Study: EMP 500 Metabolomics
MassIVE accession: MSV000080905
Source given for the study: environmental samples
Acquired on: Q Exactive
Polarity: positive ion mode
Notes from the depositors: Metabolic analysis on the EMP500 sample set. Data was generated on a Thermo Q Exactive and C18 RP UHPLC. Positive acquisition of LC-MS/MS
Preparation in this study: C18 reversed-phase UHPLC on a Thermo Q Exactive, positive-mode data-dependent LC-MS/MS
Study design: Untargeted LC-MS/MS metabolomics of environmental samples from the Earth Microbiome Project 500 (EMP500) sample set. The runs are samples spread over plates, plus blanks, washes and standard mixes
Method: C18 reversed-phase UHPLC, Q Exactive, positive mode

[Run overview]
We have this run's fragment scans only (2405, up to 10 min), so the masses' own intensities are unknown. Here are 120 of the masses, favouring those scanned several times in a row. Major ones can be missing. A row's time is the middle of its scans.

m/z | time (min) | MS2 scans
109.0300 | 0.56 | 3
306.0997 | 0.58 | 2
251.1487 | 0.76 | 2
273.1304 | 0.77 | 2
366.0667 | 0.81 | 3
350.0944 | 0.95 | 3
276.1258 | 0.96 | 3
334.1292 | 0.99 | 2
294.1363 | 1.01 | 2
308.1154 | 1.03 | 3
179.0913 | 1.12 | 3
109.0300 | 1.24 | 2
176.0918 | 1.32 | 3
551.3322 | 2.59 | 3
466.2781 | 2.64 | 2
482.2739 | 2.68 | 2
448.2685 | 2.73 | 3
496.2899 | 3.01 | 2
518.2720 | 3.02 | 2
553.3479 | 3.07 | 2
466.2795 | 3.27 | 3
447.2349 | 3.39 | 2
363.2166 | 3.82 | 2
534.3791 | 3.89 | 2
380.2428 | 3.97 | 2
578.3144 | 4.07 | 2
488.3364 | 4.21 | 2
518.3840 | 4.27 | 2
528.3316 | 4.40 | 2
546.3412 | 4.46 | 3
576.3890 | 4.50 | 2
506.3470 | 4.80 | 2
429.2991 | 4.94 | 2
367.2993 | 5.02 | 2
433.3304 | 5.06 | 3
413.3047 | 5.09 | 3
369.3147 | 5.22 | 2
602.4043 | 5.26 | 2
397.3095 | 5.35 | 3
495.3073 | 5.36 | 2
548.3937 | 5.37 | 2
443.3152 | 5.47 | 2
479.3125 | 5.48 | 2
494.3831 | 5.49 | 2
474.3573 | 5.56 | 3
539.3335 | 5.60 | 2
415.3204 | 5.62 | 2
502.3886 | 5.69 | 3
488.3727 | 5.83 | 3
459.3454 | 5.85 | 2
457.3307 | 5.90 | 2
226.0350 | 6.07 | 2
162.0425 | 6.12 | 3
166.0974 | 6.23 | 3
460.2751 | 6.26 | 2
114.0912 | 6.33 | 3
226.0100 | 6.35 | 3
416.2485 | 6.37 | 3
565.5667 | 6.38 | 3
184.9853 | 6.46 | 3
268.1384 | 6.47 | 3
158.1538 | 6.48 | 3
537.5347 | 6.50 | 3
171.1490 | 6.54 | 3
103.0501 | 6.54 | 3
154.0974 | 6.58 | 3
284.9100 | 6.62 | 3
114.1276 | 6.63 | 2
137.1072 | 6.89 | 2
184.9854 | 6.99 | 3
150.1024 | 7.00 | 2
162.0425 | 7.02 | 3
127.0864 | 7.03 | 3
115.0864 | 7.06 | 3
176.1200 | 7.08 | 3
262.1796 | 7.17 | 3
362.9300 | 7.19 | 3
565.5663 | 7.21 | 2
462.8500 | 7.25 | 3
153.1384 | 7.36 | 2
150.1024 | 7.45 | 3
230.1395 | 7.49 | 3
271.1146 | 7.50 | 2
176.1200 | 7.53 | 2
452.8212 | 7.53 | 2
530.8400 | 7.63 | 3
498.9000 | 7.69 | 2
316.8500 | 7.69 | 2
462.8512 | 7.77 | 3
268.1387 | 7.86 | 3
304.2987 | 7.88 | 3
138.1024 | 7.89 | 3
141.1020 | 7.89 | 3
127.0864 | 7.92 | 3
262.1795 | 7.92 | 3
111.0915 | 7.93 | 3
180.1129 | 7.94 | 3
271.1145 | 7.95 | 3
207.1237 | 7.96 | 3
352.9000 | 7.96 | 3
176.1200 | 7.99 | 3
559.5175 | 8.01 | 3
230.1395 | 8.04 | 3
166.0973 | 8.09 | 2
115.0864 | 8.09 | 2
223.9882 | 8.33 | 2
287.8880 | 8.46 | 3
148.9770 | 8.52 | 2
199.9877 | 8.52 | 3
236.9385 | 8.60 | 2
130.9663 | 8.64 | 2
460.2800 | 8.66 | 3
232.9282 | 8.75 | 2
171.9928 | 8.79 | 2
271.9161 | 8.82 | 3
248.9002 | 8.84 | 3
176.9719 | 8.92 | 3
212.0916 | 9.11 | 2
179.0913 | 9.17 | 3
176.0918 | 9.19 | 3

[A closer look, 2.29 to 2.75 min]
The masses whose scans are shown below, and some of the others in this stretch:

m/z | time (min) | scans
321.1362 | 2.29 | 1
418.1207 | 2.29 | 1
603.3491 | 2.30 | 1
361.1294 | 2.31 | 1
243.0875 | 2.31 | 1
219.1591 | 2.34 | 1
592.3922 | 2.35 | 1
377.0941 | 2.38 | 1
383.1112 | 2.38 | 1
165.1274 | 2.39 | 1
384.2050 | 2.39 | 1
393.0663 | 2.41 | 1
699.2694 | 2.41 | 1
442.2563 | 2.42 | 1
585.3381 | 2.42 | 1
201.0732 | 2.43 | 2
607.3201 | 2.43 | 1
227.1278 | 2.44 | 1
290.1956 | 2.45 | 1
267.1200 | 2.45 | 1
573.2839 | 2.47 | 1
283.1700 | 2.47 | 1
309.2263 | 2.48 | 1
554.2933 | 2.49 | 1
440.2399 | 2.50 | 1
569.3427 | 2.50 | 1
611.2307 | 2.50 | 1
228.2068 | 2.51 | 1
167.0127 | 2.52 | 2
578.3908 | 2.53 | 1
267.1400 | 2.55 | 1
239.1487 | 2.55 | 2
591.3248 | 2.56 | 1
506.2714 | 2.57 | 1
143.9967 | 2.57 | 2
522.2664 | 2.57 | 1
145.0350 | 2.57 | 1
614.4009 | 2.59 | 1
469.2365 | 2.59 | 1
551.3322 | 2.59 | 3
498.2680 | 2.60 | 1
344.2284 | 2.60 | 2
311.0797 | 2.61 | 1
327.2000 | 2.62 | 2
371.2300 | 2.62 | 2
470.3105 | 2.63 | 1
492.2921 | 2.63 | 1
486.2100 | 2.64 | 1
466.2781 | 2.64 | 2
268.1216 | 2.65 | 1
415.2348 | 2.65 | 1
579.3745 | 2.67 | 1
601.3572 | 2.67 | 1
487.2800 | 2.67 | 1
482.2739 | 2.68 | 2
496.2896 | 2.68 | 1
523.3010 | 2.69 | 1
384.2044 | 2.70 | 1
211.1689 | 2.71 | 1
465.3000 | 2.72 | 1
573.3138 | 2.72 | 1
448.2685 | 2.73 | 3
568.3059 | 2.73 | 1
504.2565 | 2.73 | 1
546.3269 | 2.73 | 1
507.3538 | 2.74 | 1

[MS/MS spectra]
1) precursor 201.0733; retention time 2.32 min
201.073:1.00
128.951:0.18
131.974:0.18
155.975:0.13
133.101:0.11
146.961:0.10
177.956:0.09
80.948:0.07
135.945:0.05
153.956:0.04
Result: Likely inorganic or metal-containing ion. Confidence 0.80.

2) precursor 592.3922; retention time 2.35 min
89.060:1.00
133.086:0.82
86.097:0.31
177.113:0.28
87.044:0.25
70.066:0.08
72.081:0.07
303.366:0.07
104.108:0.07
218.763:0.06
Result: Tentative composition C26H58NO13+. Confidence 0.90. Likely class: Organooxygen compounds.
Peak assignments:
177.113 = C8H17O4+
133.086 = C6H13O3+
89.060 = C4H9O2+
87.044 = C4H7O2+

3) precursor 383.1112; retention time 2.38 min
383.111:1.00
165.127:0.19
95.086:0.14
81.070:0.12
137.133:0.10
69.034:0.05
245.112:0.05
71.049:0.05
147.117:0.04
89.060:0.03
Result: Candidate ion formulas, none certain: C21H19O7+ 0.62; C13H23N2O9S+ 0.21; C15H20N4O6P+ 0.08. Assuming C21H19O7+: fragment formulas: 95.086 C7H11+, 89.060 C4H9O2+, 81.070 C6H9+, 71.049 C4H7O+, 69.034 C4H5O+. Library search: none.

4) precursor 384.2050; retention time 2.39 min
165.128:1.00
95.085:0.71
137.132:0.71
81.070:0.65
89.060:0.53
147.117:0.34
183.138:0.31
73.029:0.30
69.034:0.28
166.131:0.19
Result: By mass alone: 165.128 C11H17O+, 147.117 C11H15+, 137.132 C10H17+, 95.085 C7H11+, 89.060 C4H9O2+, 81.070 C6H9+, 73.029 C3H5O2+, 69.034 C4H5O+. Candidate ion formulas, none certain: C16H34NO7S+ 0.33. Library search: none.

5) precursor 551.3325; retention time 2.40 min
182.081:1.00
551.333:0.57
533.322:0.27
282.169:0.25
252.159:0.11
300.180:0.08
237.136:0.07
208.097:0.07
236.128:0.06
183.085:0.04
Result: Ion C29H47N2O8+, likely [M+H]+ of C29H46N2O8; structure open. Confidence 0.81.
Peak assignments:
551.333 = C29H47N2O8+ precursor
533.322 = C29H45N2O7+
300.180 = C15H26NO5+
282.169 = C15H24NO4+
252.159 = C14H22NO3+
236.128 = C13H18NO3+
208.097 = C11H14NO3+
182.081 = C9H12NO3+

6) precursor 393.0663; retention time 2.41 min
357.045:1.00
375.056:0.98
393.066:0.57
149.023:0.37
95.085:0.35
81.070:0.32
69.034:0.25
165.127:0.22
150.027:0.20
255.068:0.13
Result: Mass differences fit H2O to 375.056, 2 H2O to 357.045. By mass alone: 165.127 C11H17O+, 95.085 C7H11+, 81.070 C6H9+, 69.034 C4H5O+. Candidate ion formulas, none certain: C18H18ClN2O4S+ 0.25. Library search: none.

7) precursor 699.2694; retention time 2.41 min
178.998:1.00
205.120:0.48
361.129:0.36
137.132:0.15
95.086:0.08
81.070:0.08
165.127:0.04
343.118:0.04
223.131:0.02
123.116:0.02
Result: By mass alone: 137.132 C10H17+, 95.086 C7H11+, 81.070 C6H9+. Formula: undetermined. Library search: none.

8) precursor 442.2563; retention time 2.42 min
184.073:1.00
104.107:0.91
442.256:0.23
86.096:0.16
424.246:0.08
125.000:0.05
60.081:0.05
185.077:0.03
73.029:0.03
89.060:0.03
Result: Tentatively the lipid LPC 11:0;O (C19H40NO8P, [M+H]+). Confidence 0.62.
Peak assignments:
442.256 = C19H41NO8P+ precursor
424.246 = C19H39NO7P+
184.073 = C5H15NO4P+
125.000 = C2H6O4P+
104.107 = C5H14NO+
86.096 = C5H12N+
60.081 = C3H10N+

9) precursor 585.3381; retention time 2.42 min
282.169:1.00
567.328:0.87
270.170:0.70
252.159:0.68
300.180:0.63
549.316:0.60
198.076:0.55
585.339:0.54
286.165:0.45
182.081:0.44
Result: Tentative composition C29H49N2O10+. Confidence 0.65.
Peak assignments:
585.339 = C29H49N2O10+ precursor
567.328 = C29H47N2O9+
549.316 = C29H45N2O8+
300.180 = C15H26NO5+
286.165 = C14H24NO5+
282.169 = C15H24NO4+
270.170 = C14H24NO4+
252.159 = C14H22NO3+
198.076 = C9H12NO4+
182.081 = C9H12NO3+

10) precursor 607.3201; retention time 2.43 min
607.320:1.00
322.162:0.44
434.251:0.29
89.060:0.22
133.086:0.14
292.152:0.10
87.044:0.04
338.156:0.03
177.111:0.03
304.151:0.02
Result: Tentative composition C30H44N6NaO6+. This ion alone may not settle the call. Confidence 0.81.
Peak assignments:
607.320 = C30H44N6NaO6+ precursor
87.044 = C4H7O2+

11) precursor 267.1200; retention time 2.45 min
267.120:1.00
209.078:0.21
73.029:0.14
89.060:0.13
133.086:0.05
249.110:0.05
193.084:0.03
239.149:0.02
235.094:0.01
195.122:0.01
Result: Tentative composition C12H20NaO5+. This scan alone may not settle the call. Confidence 0.84.
Peak assignments:
267.120 = C12H20NaO5+ precursor
249.110 = C12H18NaO4+
235.094 = C11H16NaO4+
209.078 = C9H14NaO4+
193.084 = C9H14NaO3+
133.086 = C6H13O3+
89.060 = C4H9O2+
73.029 = C3H5O2+

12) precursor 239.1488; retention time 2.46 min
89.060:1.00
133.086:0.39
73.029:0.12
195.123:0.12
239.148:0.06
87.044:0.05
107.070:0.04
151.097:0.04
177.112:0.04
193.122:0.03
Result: Likely pentaethylene glycol, OCCOCCOCCOCCOCCO (C10H22O6, [M+H]+). Confidence 0.88. Likely class: Organooxygen compounds.
Possible structures for C10H22O6 [M+H]+ (probability):
88% pentaethylene glycol, OCCOCCOCCOCCOCCO
12% not listed
Peak assignments:
239.148 = C10H23O6+ precursor
195.123 = C8H19O5+
133.086 = C6H13O3+ (piece *CCOCCOCCO)
107.070 = C4H11O3+ (piece *OCCOCCO)
89.060 = C4H9O2+ (piece *CCOCCO)
87.044 = C4H7O2+
73.029 = C3H5O2+

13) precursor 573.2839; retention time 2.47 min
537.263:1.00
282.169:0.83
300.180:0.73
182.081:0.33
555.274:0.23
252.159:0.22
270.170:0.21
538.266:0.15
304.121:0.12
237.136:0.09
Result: Mass differences fit H2O to 555.274, 2 H2O to 537.263. Formula: undetermined. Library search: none.

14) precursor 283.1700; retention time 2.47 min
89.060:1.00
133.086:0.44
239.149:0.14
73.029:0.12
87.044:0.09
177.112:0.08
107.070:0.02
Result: By mass alone: 133.086 C6H13O3+, 89.060 C4H9O2+, 87.044 C4H7O2+, 73.029 C3H5O2+. Formula: undetermined. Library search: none.

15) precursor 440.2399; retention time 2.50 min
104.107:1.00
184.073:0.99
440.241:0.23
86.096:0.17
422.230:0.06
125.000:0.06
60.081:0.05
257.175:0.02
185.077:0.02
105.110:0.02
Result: Tentatively the lipid PC 11:0 (C19H38NO8P, [M+H]+). Confidence 0.95.
Peak assignments:
440.241 = C19H39NO8P+ precursor
422.230 = C19H37NO7P+
184.073 = C5H15NO4P+
125.000 = C2H6O4P+
104.107 = C5H14NO+
86.096 = C5H12N+
60.081 = C3H10N+

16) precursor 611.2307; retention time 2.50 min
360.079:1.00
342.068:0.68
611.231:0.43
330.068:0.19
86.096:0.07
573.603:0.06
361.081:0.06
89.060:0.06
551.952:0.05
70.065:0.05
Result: By mass alone: 89.060 C4H9O2+, 86.096 C5H12N+, 70.065 C4H8N+. Formula: undetermined. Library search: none.

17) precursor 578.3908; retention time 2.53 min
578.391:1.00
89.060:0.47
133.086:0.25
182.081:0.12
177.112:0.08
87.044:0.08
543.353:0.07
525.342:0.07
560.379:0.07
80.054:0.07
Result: Mass differences fit H2O to 560.379, H2O + NH3 to 543.353. Candidate ion formulas, none certain: C29H56NO10+ 0.63. If right, neutral C29H55NO10, [M+H]+. Assuming C29H56NO10+: assigned ions: 560.379 C29H54NO9+, 543.353 C29H51O9+, 525.342 C29H49O8+, 182.081 C9H12NO3+, 177.112 C8H17O4+, 133.086 C6H13O3+, 89.060 C4H9O2+, 87.044 C4H7O2+. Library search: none.

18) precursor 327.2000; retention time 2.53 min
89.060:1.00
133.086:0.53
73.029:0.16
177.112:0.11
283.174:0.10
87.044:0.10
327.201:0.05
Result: Likely heptaethylene glycol, OCCOCCOCCOCCOCCOCCOCCO (C14H30O8, [M+H]+). Confidence 0.74. Likely class: Organooxygen compounds.
Possible structures for C14H30O8 [M+H]+ (probability):
74% heptaethylene glycol, OCCOCCOCCOCCOCCOCCOCCO
26% not listed
Peak assignments:
327.201 = C14H31O8+ precursor
283.174 = C12H27O7+
177.112 = C8H17O4+ (piece *CCOCCOCCOCCO)
133.086 = C6H13O3+ (piece *CCOCCOCCO)
89.060 = C4H9O2+ (piece *CCOCCO)
87.044 = C4H7O2+
73.029 = C3H5O2+

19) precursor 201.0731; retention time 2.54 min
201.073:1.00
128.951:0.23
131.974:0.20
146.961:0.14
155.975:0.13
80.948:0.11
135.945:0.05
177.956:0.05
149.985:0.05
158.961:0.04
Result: Likely inorganic or metal-containing ion. Confidence 0.80.

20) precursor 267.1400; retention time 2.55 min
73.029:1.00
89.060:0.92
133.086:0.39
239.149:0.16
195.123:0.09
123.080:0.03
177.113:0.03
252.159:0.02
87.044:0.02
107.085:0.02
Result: By mass alone: 89.060 C4H9O2+, 73.029 C3H5O2+. Formula: undetermined. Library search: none.

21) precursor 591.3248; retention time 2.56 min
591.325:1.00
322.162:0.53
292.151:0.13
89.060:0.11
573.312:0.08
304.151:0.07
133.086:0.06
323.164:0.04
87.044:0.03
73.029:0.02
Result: Ion C29H48N2NaO9+, likely [M+Na]+ of C29H48N2O9; structure open. This ion alone may not settle the call. Confidence 0.75.
Peak assignments:
591.325 = C29H48N2NaO9+ precursor
573.312 = C29H46N2NaO8+
322.162 = C15H25NNaO5+
304.151 = C15H23NNaO4+
292.151 = C14H23NNaO4+
133.086 = C6H13O3+
89.060 = C4H9O2+
87.044 = C4H7O2+

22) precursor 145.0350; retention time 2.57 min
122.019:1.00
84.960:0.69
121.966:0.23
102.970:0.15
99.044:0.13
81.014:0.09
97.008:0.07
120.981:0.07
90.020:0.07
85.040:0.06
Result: By mass alone: 99.044 C5H7O2+. Formula: undetermined. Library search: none.

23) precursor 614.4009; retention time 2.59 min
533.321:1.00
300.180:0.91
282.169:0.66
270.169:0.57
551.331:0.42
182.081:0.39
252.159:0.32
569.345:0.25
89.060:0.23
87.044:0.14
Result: Mass differences fit C2H7N to 569.345. By mass alone: 89.060 C4H9O2+, 87.044 C4H7O2+. Formula: undetermined. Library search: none.

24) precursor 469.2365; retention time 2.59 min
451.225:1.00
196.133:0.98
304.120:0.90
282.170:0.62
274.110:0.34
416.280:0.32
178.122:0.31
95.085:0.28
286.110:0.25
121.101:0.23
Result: Mass differences fit H2O to 451.225. Candidate ion formulas, none certain: C23H37N2O6S+ 0.62. Assuming C23H37N2O6S+: fragments: 451.225 C23H35N2O5S+, 304.120 C13H22NO5S+, 286.110 C13H20NO4S+, 282.170 C15H24NO4+, 274.110 C12H20NO4S+, 196.133 C11H18NO2+, 178.122 C11H16NO+, 121.101 C9H13+, 95.085 C7H11+. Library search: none.

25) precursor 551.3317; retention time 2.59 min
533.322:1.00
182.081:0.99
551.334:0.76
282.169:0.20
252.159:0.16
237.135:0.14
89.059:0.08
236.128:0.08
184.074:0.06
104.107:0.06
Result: Ion C29H47N2O8+, likely [M+H]+ of C29H46N2O8; structure open. Confidence 0.79.
Peak assignments:
551.334 = C29H47N2O8+ precursor
533.322 = C29H45N2O7+
282.169 = C15H24NO4+
252.159 = C14H22NO3+
237.135 = C13H19NO3+•
236.128 = C13H18NO3+
182.081 = C9H12NO3+
104.107 = C5H14NO+

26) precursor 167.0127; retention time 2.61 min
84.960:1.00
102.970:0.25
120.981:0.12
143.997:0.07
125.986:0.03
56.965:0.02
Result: Likely inorganic or metal-containing ion. Confidence 0.80.

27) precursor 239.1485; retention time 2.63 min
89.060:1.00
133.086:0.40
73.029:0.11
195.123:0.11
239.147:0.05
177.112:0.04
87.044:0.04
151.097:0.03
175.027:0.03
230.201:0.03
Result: Likely pentaethylene glycol, OCCOCCOCCOCCOCCO (C10H22O6, [M+H]+). Confidence 0.87. Likely class: Organooxygen compounds.
Possible structures for C10H22O6 [M+H]+ (probability):
87% pentaethylene glycol, OCCOCCOCCOCCOCCO
13% not listed
Peak assignments:
239.147 = C10H23O6+ precursor
195.123 = C8H19O5+
177.112 = C8H17O4+ (piece *CCOCCOCCOCCO)
133.086 = C6H13O3+ (piece *CCOCCOCCO)
89.060 = C4H9O2+ (piece *CCOCCO)
73.029 = C3H5O2+

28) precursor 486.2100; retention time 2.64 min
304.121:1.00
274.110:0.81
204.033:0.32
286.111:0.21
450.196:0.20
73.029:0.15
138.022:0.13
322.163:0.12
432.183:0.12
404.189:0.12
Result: By mass alone: 73.029 C3H5O2+. Formula: undetermined. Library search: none.

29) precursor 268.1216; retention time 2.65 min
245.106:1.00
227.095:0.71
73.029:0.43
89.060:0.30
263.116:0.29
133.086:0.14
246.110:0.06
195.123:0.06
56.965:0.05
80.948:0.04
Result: Likely metal adduct ion. Confidence 0.55.

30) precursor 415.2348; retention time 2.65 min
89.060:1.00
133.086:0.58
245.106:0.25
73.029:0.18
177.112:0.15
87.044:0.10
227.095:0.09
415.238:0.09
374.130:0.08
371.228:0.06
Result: By mass alone: 89.060 C4H9O2+, 87.044 C4H7O2+, 73.029 C3H5O2+. Formula: undetermined. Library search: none.

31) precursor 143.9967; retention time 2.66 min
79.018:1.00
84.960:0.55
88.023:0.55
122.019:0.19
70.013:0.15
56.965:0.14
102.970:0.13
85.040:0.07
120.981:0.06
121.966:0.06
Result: By mass alone: 79.018 C5H3O+. Formula: undetermined. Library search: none.

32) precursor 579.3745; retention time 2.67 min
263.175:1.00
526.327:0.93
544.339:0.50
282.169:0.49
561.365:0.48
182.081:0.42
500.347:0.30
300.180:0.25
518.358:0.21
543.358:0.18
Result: Ion C30H51N4O7+, likely [M+H]+ of C30H50N4O7; structure open. Confidence 0.84.
Peak assignments:
561.365 = C30H49N4O6+
544.339 = C30H46N3O6+
526.327 = C30H44N3O5+
518.358 = C29H48N3O5+
500.347 = C29H46N3O4+
300.180 = C15H26NO5+
282.169 = C15H24NO4+
263.175 = C15H23N2O2+
182.081 = C9H12NO3+

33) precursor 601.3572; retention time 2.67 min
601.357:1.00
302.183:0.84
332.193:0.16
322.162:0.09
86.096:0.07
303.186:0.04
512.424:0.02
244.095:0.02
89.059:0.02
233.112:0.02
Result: Comes out with scan 32, and together they fit one molecule, C30H50N4O7, as [M+H]+ there and [M+Na]+ here. So this ion is probably C30H50N4NaO7+.
Peak assignments:
601.357 = C30H50N4NaO7+ precursor
332.193 = C16H27N3NaO3+
302.183 = C15H25N3NaO2+
86.096 = C5H12N+

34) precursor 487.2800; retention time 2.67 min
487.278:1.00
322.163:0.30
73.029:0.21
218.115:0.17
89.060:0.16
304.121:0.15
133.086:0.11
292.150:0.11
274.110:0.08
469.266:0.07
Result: By mass alone: 133.086 C6H13O3+, 89.060 C4H9O2+, 73.029 C3H5O2+. Formula: undetermined. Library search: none.

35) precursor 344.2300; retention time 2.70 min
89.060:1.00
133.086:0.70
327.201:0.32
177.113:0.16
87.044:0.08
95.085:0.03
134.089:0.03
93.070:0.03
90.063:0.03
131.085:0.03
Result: By mass alone: 133.086 C6H13O3+, 89.060 C4H9O2+, 87.044 C4H7O2+. Formula: undetermined. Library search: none.

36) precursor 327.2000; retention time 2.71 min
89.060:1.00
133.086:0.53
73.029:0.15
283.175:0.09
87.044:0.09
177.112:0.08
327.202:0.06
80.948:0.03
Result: Likely heptaethylene glycol, OCCOCCOCCOCCOCCOCCOCCO (C14H30O8, [M+H]+). Confidence 0.74. Likely class: Organooxygen compounds.
Possible structures for C14H30O8 [M+H]+ (probability):
74% heptaethylene glycol, OCCOCCOCCOCCOCCOCCOCCO
26% not listed
Peak assignments:
327.202 = C14H31O8+ precursor
283.175 = C12H27O7+
177.112 = C8H17O4+ (piece *CCOCCOCCOCCO)
133.086 = C6H13O3+ (piece *CCOCCOCCO)
89.060 = C4H9O2+ (piece *CCOCCO)
87.044 = C4H7O2+
73.029 = C3H5O2+

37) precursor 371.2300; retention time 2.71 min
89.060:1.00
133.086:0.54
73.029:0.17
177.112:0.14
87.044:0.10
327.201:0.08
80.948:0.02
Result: [M+H]+ of C16H34O9; probably Octaethylene glycol, OCCOCCOCCOCCOCCOCCOCCOCCO or a near isomer. Confidence 0.77.
Possible structures for C16H34O9 [M+H]+ (probability):
46% Octaethylene glycol, OCCOCCOCCOCCOCCOCCOCCOCCO
54% not listed
Peak assignments:
327.201 = C14H31O8+
177.112 = C8H17O4+
133.086 = C6H13O3+
89.060 = C4H9O2+
87.044 = C4H7O2+
73.029 = C3H5O2+

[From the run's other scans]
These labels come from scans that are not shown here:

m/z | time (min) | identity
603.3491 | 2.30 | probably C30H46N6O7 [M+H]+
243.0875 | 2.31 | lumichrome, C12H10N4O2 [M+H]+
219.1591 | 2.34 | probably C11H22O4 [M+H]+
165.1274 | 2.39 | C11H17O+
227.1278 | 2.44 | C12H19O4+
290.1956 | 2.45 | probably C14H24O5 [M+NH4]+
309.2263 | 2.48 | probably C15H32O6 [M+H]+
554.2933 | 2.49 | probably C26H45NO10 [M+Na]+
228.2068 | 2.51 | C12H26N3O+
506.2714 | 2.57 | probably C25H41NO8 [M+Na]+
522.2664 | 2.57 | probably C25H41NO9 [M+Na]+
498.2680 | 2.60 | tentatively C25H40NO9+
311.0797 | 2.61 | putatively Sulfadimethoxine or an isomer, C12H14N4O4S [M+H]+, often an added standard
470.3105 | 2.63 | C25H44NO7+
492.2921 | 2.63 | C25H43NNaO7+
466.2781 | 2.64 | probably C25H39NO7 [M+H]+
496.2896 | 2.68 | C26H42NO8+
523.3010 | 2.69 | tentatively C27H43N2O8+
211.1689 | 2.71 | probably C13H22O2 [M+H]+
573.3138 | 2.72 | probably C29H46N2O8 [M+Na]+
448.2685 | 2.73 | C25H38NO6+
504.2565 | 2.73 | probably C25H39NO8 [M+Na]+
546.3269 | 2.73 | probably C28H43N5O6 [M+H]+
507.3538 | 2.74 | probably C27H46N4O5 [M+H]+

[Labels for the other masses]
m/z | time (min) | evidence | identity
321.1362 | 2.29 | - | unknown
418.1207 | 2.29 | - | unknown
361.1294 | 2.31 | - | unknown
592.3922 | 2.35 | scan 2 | tentatively C26H58NO13+
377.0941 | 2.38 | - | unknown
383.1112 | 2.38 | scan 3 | unknown
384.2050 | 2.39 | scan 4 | unknown
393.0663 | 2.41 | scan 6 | unknown
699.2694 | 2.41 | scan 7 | unknown
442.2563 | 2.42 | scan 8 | tentatively LPC 11:0;O, C19H40NO8P [M+H]+
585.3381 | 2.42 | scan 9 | tentatively C29H49N2O10+
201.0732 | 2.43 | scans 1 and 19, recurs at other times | probably an inorganic or metal-containing ion (perhaps background, or a peak's tail)
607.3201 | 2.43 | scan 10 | tentatively C30H44N6NaO6+
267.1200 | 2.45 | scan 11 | tentatively C12H20NaO5+
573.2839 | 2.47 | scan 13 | unknown
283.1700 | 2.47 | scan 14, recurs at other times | unknown (perhaps background, or a peak's tail)
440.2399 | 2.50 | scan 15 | tentatively PC 11:0, C19H38NO8P [M+H]+
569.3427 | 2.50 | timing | probably [M+H]+ of the molecule that gives 591.3248 (C29H48N2O9)
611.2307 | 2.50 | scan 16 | unknown
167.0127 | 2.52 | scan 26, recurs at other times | probably an inorganic or metal-containing ion (perhaps background, or a peak's tail)
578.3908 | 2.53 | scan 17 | unknown
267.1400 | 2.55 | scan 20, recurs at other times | unknown (perhaps background, or a peak's tail)
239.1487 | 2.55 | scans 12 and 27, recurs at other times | likely pentaethylene glycol, C10H22O6 [M+H]+, usually a lab contaminant (perhaps background, or a peak's tail)
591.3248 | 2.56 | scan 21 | probably C29H48N2O9 [M+Na]+
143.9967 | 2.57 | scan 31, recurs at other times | unknown (perhaps background, or a peak's tail)
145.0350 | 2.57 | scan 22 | unknown
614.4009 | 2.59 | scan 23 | unknown
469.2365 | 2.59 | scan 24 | unknown
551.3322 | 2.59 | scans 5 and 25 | probably C29H46N2O8 [M+H]+
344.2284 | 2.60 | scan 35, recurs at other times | unknown (perhaps background, or a peak's tail)
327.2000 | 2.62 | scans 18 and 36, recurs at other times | likely heptaethylene glycol, C14H30O8 [M+H]+, usually a lab contaminant (perhaps background, or a peak's tail)
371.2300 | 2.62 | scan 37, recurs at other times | likely Octaethylene glycol or an isomer, C16H34O9 [M+H]+, usually a lab contaminant (perhaps background, or a peak's tail)
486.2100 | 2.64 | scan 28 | unknown
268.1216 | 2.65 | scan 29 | probably a metal adduct ion
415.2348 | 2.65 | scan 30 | unknown
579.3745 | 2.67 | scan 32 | probably C30H50N4O7 [M+H]+
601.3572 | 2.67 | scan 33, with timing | probably [M+Na]+ of the molecule that gives 579.3745 (C30H50N4O7)
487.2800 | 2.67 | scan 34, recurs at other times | unknown (perhaps background, or a peak's tail)
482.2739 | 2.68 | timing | probably [M+H]+ of the molecule that gives 504.2565 (C25H39NO8)
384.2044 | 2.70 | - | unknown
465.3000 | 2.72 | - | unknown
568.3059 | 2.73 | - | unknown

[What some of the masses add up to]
- At 2.56 min, 2 masses probably come from one molecule, C29H48N2O9: 591.3248 [M+Na]+ and 569.3427 [M+H]+.
- At 2.67 min, 2 masses probably come from one molecule, C30H50N4O7: 579.3745 [M+H]+ and 601.3572 [M+Na]+.
- At 2.73 min, 2 masses probably come from one molecule, C25H39NO8: 504.2565 [M+Na]+ and 482.2739 [M+H]+.